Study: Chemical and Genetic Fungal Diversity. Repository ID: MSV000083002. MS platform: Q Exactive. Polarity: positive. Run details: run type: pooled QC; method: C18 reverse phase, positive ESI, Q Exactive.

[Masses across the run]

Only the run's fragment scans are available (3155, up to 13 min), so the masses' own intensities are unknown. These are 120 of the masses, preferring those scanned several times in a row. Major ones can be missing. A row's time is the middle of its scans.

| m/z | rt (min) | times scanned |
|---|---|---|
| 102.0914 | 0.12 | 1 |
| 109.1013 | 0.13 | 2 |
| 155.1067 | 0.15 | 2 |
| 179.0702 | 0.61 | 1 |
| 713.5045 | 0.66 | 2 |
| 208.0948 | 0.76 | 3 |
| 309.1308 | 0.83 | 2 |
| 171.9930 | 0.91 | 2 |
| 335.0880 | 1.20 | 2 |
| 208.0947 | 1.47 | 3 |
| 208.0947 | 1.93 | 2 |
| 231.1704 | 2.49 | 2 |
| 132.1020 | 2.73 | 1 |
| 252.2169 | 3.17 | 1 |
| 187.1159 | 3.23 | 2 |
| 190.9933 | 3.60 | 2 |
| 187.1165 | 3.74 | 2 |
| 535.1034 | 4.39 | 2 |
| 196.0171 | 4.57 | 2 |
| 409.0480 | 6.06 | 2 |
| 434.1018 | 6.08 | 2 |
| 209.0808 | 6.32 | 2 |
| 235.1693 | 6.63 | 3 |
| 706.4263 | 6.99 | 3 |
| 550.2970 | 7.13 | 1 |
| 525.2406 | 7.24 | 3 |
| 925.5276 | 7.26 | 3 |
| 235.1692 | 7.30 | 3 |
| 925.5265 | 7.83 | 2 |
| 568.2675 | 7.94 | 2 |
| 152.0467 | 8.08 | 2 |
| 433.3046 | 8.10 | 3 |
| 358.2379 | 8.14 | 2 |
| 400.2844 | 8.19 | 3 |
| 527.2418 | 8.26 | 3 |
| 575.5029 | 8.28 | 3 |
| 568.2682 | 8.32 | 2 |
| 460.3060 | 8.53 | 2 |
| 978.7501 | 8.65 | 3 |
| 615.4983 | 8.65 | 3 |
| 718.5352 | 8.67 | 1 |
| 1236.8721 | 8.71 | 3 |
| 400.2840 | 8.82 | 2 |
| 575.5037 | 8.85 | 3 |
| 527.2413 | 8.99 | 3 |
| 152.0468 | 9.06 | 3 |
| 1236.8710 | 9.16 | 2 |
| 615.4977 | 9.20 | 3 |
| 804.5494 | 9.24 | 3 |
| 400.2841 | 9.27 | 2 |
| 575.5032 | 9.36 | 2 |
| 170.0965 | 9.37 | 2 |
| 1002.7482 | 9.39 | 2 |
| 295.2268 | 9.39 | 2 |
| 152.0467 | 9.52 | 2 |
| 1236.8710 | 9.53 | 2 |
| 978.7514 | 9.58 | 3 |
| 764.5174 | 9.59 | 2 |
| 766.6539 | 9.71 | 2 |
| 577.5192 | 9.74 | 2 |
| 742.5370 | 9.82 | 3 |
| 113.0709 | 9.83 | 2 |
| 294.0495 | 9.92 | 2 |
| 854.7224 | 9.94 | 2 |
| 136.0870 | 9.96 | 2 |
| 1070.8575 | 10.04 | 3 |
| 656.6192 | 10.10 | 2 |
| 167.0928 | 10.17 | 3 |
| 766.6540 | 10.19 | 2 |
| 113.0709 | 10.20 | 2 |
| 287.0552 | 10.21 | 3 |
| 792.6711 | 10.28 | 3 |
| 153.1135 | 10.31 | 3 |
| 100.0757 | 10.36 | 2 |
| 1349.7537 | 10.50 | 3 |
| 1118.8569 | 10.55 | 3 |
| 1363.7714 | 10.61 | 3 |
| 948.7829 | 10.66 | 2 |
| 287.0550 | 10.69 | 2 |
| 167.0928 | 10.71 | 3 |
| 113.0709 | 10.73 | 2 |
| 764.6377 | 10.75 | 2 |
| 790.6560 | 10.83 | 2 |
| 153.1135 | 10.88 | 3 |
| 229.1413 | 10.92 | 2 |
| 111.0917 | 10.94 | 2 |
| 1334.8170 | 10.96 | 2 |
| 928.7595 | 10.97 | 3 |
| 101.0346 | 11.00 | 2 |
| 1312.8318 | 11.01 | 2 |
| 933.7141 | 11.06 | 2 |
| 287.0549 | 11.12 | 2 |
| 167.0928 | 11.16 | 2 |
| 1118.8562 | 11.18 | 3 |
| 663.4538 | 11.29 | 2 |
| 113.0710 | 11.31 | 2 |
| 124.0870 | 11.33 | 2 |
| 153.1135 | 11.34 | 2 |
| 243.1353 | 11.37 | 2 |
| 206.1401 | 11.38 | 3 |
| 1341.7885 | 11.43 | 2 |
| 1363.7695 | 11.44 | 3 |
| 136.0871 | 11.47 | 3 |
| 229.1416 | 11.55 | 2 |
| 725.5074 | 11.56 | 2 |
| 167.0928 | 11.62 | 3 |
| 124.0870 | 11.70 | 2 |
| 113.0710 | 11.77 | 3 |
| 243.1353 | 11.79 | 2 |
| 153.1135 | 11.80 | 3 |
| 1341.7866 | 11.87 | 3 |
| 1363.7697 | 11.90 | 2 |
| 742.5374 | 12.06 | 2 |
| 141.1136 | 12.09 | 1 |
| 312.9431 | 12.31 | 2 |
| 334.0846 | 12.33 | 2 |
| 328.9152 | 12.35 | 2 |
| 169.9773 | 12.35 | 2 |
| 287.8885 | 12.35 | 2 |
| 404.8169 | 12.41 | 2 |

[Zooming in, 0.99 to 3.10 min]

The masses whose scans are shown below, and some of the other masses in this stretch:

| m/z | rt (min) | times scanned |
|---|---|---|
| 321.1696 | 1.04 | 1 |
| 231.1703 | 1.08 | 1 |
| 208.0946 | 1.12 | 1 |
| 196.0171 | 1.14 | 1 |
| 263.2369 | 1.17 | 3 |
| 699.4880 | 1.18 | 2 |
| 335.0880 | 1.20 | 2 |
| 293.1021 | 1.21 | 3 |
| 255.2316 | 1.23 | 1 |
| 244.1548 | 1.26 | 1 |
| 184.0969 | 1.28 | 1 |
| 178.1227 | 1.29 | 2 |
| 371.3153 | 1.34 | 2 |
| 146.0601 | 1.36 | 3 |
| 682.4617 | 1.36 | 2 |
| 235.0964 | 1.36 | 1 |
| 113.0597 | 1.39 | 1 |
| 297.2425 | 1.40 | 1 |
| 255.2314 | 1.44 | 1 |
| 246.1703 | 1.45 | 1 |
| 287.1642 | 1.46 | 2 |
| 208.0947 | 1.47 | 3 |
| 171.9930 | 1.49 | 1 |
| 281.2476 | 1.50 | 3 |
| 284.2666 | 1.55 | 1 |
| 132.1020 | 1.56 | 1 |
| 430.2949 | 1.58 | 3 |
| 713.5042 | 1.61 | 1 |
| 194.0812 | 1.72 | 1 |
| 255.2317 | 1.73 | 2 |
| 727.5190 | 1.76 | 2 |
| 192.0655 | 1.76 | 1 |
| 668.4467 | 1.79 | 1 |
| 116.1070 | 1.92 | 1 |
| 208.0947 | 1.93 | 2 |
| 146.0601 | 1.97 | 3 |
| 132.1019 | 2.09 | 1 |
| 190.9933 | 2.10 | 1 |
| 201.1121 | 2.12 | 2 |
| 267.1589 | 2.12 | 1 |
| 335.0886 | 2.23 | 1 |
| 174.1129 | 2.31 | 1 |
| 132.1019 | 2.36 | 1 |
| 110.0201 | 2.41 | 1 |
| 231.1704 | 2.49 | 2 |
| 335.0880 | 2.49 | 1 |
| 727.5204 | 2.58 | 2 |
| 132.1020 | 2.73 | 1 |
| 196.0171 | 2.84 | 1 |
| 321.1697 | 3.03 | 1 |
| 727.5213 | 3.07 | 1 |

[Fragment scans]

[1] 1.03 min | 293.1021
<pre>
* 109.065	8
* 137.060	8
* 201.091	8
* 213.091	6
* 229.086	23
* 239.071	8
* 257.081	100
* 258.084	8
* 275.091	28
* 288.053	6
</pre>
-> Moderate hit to Altenuene, COc1cc(O)c2c(c1)C1=CC(O)C(O)CC1(C)OC2=O; C15H16O6 as [M+H]+. The formula is firmer than the structure.
Peak assignments: 201.091: C13H13O2+; 213.091: C14H13O2+; 229.086: C14H13O3+; 239.071: C15H11O3+; 257.081: C15H13O4+; 275.091: C15H15O5+

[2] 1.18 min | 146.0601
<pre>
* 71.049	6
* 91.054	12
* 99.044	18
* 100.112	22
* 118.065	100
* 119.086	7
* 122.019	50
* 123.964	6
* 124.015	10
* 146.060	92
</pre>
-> Composition C9H8NO+; not identified further.
Peak assignments: 91.054: C7H7+; 118.065: C8H8N+; 146.060: C9H8NO+ precursor

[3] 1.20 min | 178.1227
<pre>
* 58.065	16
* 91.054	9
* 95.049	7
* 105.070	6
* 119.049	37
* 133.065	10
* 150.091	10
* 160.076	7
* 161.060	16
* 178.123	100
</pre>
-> Composition C11H16NO+; not identified further.
Candidates for C11H16NO [M]+, with the chance of each: (2-formylphenyl)methyl-trimethylazanium, C[N+](C)(C)Cc1ccccc1C=O (0.25); trimethyl(phenacyl)azanium, C[N+](C)(C)CC(=O)c1ccccc1 (0.04); (3-formylphenyl)methyl-trimethylazanium, C[N+](C)(C)Cc1cccc(C=O)c1 (0.03); none of these (0.68)
Peak assignments: 58.065: C3H8N+; 91.054: C7H7+; 95.049: C6H7O+; 105.070: C8H9+; 119.049: C8H7O+; 133.065: C9H9O+; 150.091: C9H12NO+; 178.123: C11H16NO+ precursor

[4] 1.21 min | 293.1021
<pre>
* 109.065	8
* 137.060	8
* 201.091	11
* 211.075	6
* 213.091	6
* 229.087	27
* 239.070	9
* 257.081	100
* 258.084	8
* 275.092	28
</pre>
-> C15H16O6, [M+H]+: Altenuene or an isomer (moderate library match). COc1cc(O)c2c(c1)C1=CC(O)C(O)CC1(C)OC2=O.
Peak assignments: 201.091: C13H13O2+; 211.075: C14H11O2+; 213.091: C14H13O2+; 229.087: C14H13O3+; 239.070: C15H11O3+; 257.081: C15H13O4+; 275.092: C15H15O5+

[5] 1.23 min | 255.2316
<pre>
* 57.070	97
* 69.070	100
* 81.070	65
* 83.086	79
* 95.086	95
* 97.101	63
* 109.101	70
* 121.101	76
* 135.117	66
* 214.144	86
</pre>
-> Composition C16H31O2+; not identified further.
Peak assignments: 57.070: C4H9+; 69.070: C5H9+; 81.070: C6H9+; 83.086: C6H11+; 95.086: C7H11+; 97.101: C7H13+; 109.101: C8H13+; 121.101: C9H13+; 135.117: C10H15+

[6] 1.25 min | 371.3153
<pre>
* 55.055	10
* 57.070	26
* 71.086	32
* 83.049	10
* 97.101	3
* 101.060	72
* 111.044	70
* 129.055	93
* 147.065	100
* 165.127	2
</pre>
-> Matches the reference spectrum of Di(2-ethylhexyl) adipate. Formula C22H42O4, ion [M+H]+, structure CCCCC(CC)COC(=O)CCCCC(=O)OCC(CC)CCCC.
Peak assignments: 55.055: C4H7+; 57.070: C4H9+; 71.086: C5H11+; 83.049: C5H7O+; 101.060: C5H9O2+; 111.044: C6H7O2+; 129.055: C6H9O3+; 147.065: C6H11O4+

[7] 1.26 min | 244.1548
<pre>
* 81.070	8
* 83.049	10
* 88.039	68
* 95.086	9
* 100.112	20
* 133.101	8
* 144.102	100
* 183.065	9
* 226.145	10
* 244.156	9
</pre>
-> Composition C12H22NO4+; not identified further.
Peak assignments: 81.070: C6H9+; 83.049: C5H7O+; 88.039: C3H6NO2+; 95.086: C7H11+; 100.112: C6H14N+; 133.101: C10H13+; 144.102: C7H14NO2+; 226.145: C12H20NO3+; 244.156: C12H22NO4+ precursor

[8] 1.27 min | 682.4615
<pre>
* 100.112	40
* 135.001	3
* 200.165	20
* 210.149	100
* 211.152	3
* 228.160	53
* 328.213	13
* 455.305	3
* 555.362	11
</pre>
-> Neutral formula C36H63N3O9 ([M+H]+); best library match Enniatin A, SMILES O=C1OC(C(C)C)C(=O)N(C)C(C(C)CC)C(=O)OC(C(C)C)C(=O)N(C)C(C(C)CC)C(=O)OC(C(C)C)C(=O)N(C)C1C(C)CC. Regioisomers cannot be ruled out by MS2.
Peak assignments: 100.112: C6H14N+; 200.165: C11H22NO2+; 210.149: C12H20NO2+; 228.160: C12H22NO3+; 328.213: C17H30NO5+; 555.362: C29H51N2O8+

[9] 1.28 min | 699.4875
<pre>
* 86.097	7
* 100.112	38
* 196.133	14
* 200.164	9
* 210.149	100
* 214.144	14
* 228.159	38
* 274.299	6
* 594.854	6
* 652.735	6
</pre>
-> [M+NH4]+ of C36H63N3O9; a weak lead is Enniatin A, CCC(C)C1C(=O)OC(C(C)C)C(=O)N(C)C(C(C)CC)C(=O)OC(C(C)C)C(=O)N(C)C(C(C)CC)C(=O)OC(C(C)C)C(=O)N1C or something close to it.
Peak assignments: 86.097: C5H12N+; 100.112: C6H14N+; 196.133: C11H18NO2+; 200.164: C11H22NO2+; 210.149: C12H20NO2+; 214.144: C11H20NO3+; 228.159: C12H22NO3+

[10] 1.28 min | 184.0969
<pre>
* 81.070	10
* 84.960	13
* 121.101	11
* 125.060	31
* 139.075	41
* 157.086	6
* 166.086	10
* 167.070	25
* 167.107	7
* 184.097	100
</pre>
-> Likely formula C9H13NO3 ([M+H]+, ion C9H14NO3+).
Candidates for C9H13NO3 [M+H]+, with the chance of each: 3-Aipta, CC(=O)C1=C(O)C(C(C)C)NC1=O (0.20); none of these (0.80)
Peak assignments: 81.070: C6H9+; 125.060: C7H9O2+; 139.075: C8H11O2+; 157.086: C8H13O3+; 166.086: C9H12NO2+; 167.070: C9H11O3+; 184.097: C9H14NO3+ precursor

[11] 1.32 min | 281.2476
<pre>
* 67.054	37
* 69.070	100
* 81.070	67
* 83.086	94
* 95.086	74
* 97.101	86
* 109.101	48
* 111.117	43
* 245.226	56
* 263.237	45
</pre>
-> Composition C18H33O2+; not identified further. Likely class: Fatty Acyls.
Peak assignments: 67.054: C5H7+; 69.070: C5H9+; 81.070: C6H9+; 83.086: C6H11+; 95.086: C7H11+; 97.101: C7H13+; 109.101: C8H13+; 111.117: C8H15+; 245.226: C18H29+; 263.237: C18H31O+

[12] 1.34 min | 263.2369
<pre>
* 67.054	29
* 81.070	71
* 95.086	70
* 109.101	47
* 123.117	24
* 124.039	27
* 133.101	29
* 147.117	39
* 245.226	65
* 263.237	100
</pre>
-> Composition C18H31O+; not identified further.
Peak assignments: 67.054: C5H7+; 81.070: C6H9+; 95.086: C7H11+; 109.101: C8H13+; 123.117: C9H15+; 133.101: C10H13+; 147.117: C11H15+; 245.226: C18H29+; 263.237: C18H31O+ precursor

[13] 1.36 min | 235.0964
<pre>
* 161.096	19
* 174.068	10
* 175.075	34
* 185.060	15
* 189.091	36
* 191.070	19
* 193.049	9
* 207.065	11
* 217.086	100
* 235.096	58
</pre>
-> Likely formula C13H14O4 ([M+H]+, ion C13H15O4+).
Peak assignments: 161.096: C11H13O+; 174.068: C11H10O2+•; 175.075: C11H11O2+; 185.060: C12H9O2+; 189.091: C12H13O2+; 191.070: C11H11O3+; 193.049: C10H9O4+; 207.065: C11H11O4+; 217.086: C13H13O3+; 235.096: C13H15O4+ precursor

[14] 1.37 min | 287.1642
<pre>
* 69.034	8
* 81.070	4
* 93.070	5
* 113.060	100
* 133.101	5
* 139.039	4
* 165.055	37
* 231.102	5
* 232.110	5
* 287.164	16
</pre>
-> Composition C18H23O3+; not identified further.
Candidates, with the chance of each: COc1cc(C2C(C)C=CC3CC=CCC32)oc(=O)c1C as [M+H]+ (in silico) (0.07); prosolanapyrone II, CC=CC=CCCCCC=Cc1cc(OC)c(CO)c(=O)o1 as [M+H-H2O]+ (0.05); none of these (0.88)
Peak assignments: 69.034: C4H5O+; 81.070: C6H9+; 93.070: C7H9+; 113.060: C6H9O2+; 133.101: C10H13+; 165.055: C9H9O3+; 231.102: C14H15O3+; 287.164: C18H23O3+ precursor

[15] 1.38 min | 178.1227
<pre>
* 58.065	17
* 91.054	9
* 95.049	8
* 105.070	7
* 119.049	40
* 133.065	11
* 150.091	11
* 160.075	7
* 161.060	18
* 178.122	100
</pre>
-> Composition C11H16NO+; not identified further.
Candidates for C11H16NO [M]+, with the chance of each: (2-formylphenyl)methyl-trimethylazanium, C[N+](C)(C)Cc1ccccc1C=O (0.25); trimethyl(phenacyl)azanium, C[N+](C)(C)CC(=O)c1ccccc1 (0.04); (3-formylphenyl)methyl-trimethylazanium, C[N+](C)(C)Cc1cccc(C=O)c1 (0.03); none of these (0.68)
Peak assignments: 58.065: C3H8N+; 91.054: C7H7+; 95.049: C6H7O+; 105.070: C8H9+; 119.049: C8H7O+; 133.065: C9H9O+; 150.091: C9H12NO+; 178.122: C11H16NO+ precursor

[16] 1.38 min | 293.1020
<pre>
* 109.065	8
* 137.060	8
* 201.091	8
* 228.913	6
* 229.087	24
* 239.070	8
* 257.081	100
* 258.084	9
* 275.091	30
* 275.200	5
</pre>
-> [M+H]+ of C15H16O6. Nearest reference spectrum Altenuene, COc1cc(O)c2c(c1)C1=CC(O)C(O)CC1(C)OC2=O; the fit is partial, so an isomer is as likely.
Peak assignments: 201.091: C13H13O2+; 229.087: C14H13O3+; 239.070: C15H11O3+; 257.081: C15H13O4+; 275.091: C15H15O5+

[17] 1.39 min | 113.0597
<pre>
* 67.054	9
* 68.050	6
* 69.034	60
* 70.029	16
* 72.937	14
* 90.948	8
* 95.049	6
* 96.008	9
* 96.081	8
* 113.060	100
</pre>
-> Composition C6H9O2+; not identified further. Possibly formed in the source.
Peak assignments: 67.054: C5H7+; 69.034: C4H5O+; 95.049: C6H7O+; 113.060: C6H9O2+ precursor

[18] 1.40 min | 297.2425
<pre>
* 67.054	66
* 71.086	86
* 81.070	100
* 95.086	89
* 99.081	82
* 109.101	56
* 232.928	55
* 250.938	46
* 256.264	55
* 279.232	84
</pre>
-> Composition C18H33O3+; not identified further.
Peak assignments: 67.054: C5H7+; 71.086: C5H11+; 81.070: C6H9+; 95.086: C7H11+; 99.081: C6H11O+; 109.101: C8H13+; 279.232: C18H31O2+

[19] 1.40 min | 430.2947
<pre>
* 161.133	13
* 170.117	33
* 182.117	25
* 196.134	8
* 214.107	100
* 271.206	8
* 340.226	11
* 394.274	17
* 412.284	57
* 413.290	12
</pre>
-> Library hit: C1=CC2CC(C)CC(C)C2C(C(=O)c2c(O)c(C(C)CC)n(C)c2O)C1C1(C)OC1C; C26H39NO4; [M+H]+.
Peak assignments: 161.133: C12H17+; 170.117: C9H16NO2+; 182.117: C10H16NO2+; 196.134: C11H18NO2+; 214.107: C10H16NO4+; 340.226: C22H30NO2+; 394.274: C26H36NO2+; 412.284: C26H38NO3+

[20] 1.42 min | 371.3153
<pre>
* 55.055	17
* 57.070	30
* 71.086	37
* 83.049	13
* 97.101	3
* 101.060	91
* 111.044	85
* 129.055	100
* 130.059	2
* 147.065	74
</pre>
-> C22H42O4, seen as [M+H]+. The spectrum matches Di(2-ethylhexyl) adipate, C(CCC)C(CC)COC(=O)CCCCC(=O)OCC(CC)CCCC (MSI level 2).
Peak assignments: 55.055: C4H7+; 57.070: C4H9+; 71.086: C5H11+; 83.049: C5H7O+; 101.060: C5H9O2+; 111.044: C6H7O2+; 129.055: C6H9O3+; 147.065: C6H11O4+

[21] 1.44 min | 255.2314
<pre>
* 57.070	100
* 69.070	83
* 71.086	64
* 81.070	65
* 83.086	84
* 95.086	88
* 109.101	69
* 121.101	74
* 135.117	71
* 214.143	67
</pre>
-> Composition C16H31O2+; not identified further.
Peak assignments: 57.070: C4H9+; 69.070: C5H9+; 71.086: C5H11+; 81.070: C6H9+; 83.086: C6H11+; 95.086: C7H11+; 109.101: C8H13+; 121.101: C9H13+; 135.117: C10H15+

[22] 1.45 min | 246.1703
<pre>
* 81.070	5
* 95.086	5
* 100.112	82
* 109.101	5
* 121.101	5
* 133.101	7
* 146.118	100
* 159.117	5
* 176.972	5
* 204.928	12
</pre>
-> Composition C12H24NO4+; not identified further. Likely class: Carboxylic acids and derivatives.
Peak assignments: 81.070: C6H9+; 95.086: C7H11+; 100.112: C6H14N+; 109.101: C8H13+; 121.101: C9H13+; 133.101: C10H13+; 146.118: C7H16NO2+

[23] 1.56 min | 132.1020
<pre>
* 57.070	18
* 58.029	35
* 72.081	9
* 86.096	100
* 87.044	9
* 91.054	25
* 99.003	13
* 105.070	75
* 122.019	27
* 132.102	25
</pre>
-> Likely formula C6H13NO2 ([M+H]+, ion C6H14NO2+).
Candidates for C6H13NO2 [M+H]+, with the chance of each: Leucine, CC(C)CC(N)C(=O)O (0.15); Isoleucine, CCC(C)C(N)C(=O)O (0.04); Norleucine, CCCCC(N)C(=O)O (0.04); none of these (0.77)
Peak assignments: 57.070: C4H9+; 58.029: C2H4NO+; 72.081: C4H10N+; 86.096: C5H12N+; 87.044: C4H7O2+; 132.102: C6H14NO2+ precursor

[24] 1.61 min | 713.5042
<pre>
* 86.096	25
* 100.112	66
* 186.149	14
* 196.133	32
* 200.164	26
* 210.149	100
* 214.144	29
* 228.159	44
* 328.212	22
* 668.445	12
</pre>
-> Tentative formulas, best first: C37H69N4O9+, score 0.12. Precursor loses C2H7N to 668.445. By mass alone: 100.112 C6H14N+, 86.096 C5H12N+. Often a marker: 86.096 (leucine or isoleucine immonium); isomers are possible.

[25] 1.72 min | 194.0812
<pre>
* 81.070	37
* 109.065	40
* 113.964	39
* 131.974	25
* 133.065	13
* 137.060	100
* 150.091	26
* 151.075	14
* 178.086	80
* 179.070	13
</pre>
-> Composition C10H12NO3+; not identified further.
Peak assignments: 81.070: C6H9+; 109.065: C7H9O+; 133.065: C9H9O+; 137.060: C8H9O2+; 150.091: C9H12NO+; 151.075: C9H11O2+

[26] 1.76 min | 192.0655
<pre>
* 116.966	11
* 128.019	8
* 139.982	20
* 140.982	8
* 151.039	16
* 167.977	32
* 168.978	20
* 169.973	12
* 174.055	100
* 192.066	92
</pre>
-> Composition C10H10NO3+; not identified further.
Peak assignments: 151.039: C8H7O3+; 174.055: C10H8NO2+; 192.066: C10H10NO3+ precursor

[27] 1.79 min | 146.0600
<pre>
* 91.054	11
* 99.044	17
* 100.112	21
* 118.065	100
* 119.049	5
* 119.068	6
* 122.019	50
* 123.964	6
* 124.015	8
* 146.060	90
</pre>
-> Composition C9H8NO+; not identified further.
Peak assignments: 91.054: C7H7+; 118.065: C8H8N+; 119.049: C8H7O+; 146.060: C9H8NO+ precursor

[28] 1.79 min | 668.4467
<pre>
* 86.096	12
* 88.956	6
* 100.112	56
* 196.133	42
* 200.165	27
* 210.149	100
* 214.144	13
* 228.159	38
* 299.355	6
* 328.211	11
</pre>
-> [M+H]+ of C35H61N3O9; a weak lead is CCC(C)C1C(=O)OC(C(C)C)C(=O)N(C)C(CC(C)C)C(=O)OC(C(C)C)C(=O)N(C)C(C(C)C)C(=O)OC(C(C)C)C(=O)N1C or something close to it.
Peak assignments: 86.096: C5H12N+; 100.112: C6H14N+; 196.133: C11H18NO2+; 200.165: C11H22NO2+; 210.149: C12H20NO2+; 214.144: C11H20NO3+; 228.159: C12H22NO3+; 328.211: C17H30NO5+

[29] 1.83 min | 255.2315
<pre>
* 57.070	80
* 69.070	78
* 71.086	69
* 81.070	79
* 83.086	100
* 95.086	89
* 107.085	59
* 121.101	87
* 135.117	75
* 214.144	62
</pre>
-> Composition C16H31O2+; not identified further.
Peak assignments: 57.070: C4H9+; 69.070: C5H9+; 71.086: C5H11+; 81.070: C6H9+; 83.086: C6H11+; 95.086: C7H11+; 107.085: C8H11+; 121.101: C9H13+; 135.117: C10H15+

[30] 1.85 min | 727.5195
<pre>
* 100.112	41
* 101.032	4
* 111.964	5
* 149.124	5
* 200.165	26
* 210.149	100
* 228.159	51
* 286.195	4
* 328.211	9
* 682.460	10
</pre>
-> Ion formula probably C38H71N4O9+.
Peak assignments: 100.112: C6H14N+; 200.165: C11H22NO2+; 210.149: C12H20NO2+; 228.159: C12H22NO3+; 328.211: C17H30NO5+

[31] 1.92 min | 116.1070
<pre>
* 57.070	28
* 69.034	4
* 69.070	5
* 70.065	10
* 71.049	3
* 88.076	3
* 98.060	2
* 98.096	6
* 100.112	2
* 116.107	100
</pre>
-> Composition C6H14NO+; not identified further.
Peak assignments: 57.070: C4H9+; 69.070: C5H9+; 70.065: C4H8N+; 71.049: C4H7O+; 88.076: C4H10NO+; 98.096: C6H12N+; 116.107: C6H14NO+ precursor

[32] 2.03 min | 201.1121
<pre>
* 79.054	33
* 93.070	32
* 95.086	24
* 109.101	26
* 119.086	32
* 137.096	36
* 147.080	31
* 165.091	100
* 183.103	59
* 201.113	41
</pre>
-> Likely formula C10H16O4 ([M+H]+, ion C10H17O4+).
Peak assignments: 79.054: C6H7+; 93.070: C7H9+; 95.086: C7H11+; 109.101: C8H13+; 119.086: C9H11+; 137.096: C9H13O+; 147.080: C10H11O+; 165.091: C10H13O2+; 201.113: C10H17O4+ precursor

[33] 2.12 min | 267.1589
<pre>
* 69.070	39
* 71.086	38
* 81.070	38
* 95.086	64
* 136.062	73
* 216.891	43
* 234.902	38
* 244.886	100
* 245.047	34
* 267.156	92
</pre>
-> By mass alone: 95.086 C7H11+, 81.070 C6H9+, 71.086 C5H11+, 69.070 C5H9+.

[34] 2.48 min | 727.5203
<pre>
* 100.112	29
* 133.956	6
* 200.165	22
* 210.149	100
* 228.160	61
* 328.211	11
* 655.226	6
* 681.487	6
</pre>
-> Ion formula probably C38H71N4O9+.
Peak assignments: 100.112: C6H14N+; 200.165: C11H22NO2+; 210.149: C12H20NO2+; 228.160: C12H22NO3+; 328.211: C17H30NO5+

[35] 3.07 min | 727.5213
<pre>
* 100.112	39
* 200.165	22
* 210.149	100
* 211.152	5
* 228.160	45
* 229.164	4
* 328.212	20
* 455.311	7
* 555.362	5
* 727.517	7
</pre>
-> Ion formula probably C38H71N4O9+.
Peak assignments: 100.112: C6H14N+; 200.165: C11H22NO2+; 210.149: C12H20NO2+; 228.160: C12H22NO3+; 328.212: C17H30NO5+; 455.311: C24H43N2O6+; 555.362: C29H51N2O8+; 727.517: C38H71N4O9+ precursor

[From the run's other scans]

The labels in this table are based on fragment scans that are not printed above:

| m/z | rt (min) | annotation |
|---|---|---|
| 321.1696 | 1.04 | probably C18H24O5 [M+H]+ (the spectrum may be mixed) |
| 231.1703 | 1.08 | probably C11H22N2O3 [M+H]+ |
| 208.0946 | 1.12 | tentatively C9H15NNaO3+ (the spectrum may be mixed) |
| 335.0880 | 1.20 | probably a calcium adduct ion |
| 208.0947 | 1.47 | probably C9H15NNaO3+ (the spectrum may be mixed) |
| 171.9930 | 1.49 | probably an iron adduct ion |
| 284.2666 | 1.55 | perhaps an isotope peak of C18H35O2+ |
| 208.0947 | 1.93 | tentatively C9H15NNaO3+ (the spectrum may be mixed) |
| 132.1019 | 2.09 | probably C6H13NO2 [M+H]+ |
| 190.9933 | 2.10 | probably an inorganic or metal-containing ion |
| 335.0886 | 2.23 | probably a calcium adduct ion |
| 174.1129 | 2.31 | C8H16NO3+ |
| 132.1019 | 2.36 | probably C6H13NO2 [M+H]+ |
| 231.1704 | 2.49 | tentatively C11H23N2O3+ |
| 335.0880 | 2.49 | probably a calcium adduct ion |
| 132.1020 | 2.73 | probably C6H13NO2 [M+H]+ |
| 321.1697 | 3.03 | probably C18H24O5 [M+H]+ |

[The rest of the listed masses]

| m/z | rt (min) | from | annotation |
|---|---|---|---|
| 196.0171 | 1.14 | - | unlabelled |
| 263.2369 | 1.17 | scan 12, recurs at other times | C18H31O+ (perhaps background, or a peak's tail) |
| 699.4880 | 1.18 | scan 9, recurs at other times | tentatively Enniatin A or an isomer, C36H63N3O9 [M+NH4]+ (perhaps background, or a peak's tail) |
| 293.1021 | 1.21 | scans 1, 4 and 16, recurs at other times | tentatively Altenuene or an isomer, C15H16O6 [M+H]+ (perhaps background, or a peak's tail) |
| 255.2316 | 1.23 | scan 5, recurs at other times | C16H31O2+ (perhaps background, or a peak's tail) |
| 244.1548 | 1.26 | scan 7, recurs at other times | C12H22NO4+ (perhaps background, or a peak's tail) |
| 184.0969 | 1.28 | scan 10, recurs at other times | probably C9H13NO3 [M+H]+ (perhaps background, or a peak's tail) |
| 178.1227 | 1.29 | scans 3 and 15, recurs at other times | C11H16NO+ (perhaps background, or a peak's tail) |
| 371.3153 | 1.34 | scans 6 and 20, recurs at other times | putatively Di(2-ethylhexyl) adipate, C22H42O4 [M+H]+, usually a lab contaminant (perhaps background, or a peak's tail) |
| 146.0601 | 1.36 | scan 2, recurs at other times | C9H8NO+ (perhaps background, or a peak's tail) |
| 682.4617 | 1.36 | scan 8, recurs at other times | putatively Enniatin A or an isomer, C36H63N3O9 [M+H]+ (perhaps background, or a peak's tail) |
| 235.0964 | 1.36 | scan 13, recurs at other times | probably C13H14O4 [M+H]+ (perhaps background, or a peak's tail) |
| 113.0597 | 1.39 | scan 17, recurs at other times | C6H9O2+ (perhaps background, or a peak's tail) |
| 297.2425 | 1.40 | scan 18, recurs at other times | C18H33O3+ (perhaps background, or a peak's tail) |
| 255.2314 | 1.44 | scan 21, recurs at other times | C16H31O2+ (perhaps background, or a peak's tail) |
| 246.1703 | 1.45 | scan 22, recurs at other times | C12H24NO4+ (perhaps background, or a peak's tail) |
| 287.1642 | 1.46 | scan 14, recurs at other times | C18H23O3+ (perhaps background, or a peak's tail) |
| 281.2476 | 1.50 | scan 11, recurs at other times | C18H33O2+ (perhaps background, or a peak's tail) |
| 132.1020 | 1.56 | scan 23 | probably C6H13NO2 [M+H]+ |
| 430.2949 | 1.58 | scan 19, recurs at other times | putatively CCC(C)c1c(O)c(C(=O)C2C3C(C)CC(C)CC3C=CC2C2(C)OC2C)c(O)n1C, C26H39NO4 [M+H]+ (perhaps background, or a peak's tail) |
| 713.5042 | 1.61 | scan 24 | unlabelled |
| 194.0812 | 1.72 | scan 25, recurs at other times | C10H12NO3+ (perhaps background, or a peak's tail) |
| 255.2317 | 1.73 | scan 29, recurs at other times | C16H31O2+ (perhaps background, or a peak's tail) |
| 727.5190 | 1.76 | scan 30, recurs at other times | tentatively C38H71N4O9+ (perhaps background, or a peak's tail) |
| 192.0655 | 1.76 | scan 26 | C10H10NO3+ |
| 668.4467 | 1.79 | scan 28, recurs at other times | tentatively CCC(C)C1C(=O)OC(C(C)C)C(=O)N(C)C(CC(C)C)C(=O)OC(C(C)C)C(=O)N(C)C(C(C)C)C(=O)OC(C(C)C)C(=O)N1C or an isomer, C35H61N3O9 [M+H]+ (perhaps background, or a peak's tail) |
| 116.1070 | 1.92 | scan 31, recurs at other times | C6H14NO+ (perhaps background, or a peak's tail) |
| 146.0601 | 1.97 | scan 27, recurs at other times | C9H8NO+ (perhaps background, or a peak's tail) |
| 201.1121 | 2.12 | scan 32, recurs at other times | probably C10H16O4 [M+H]+ (perhaps background, or a peak's tail) |
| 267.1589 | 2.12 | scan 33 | unlabelled |
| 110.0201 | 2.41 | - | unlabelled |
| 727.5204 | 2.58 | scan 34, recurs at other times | tentatively C38H71N4O9+ (perhaps background, or a peak's tail) |
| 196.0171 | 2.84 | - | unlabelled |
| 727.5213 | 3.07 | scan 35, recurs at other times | tentatively C38H71N4O9+ (perhaps background, or a peak's tail) |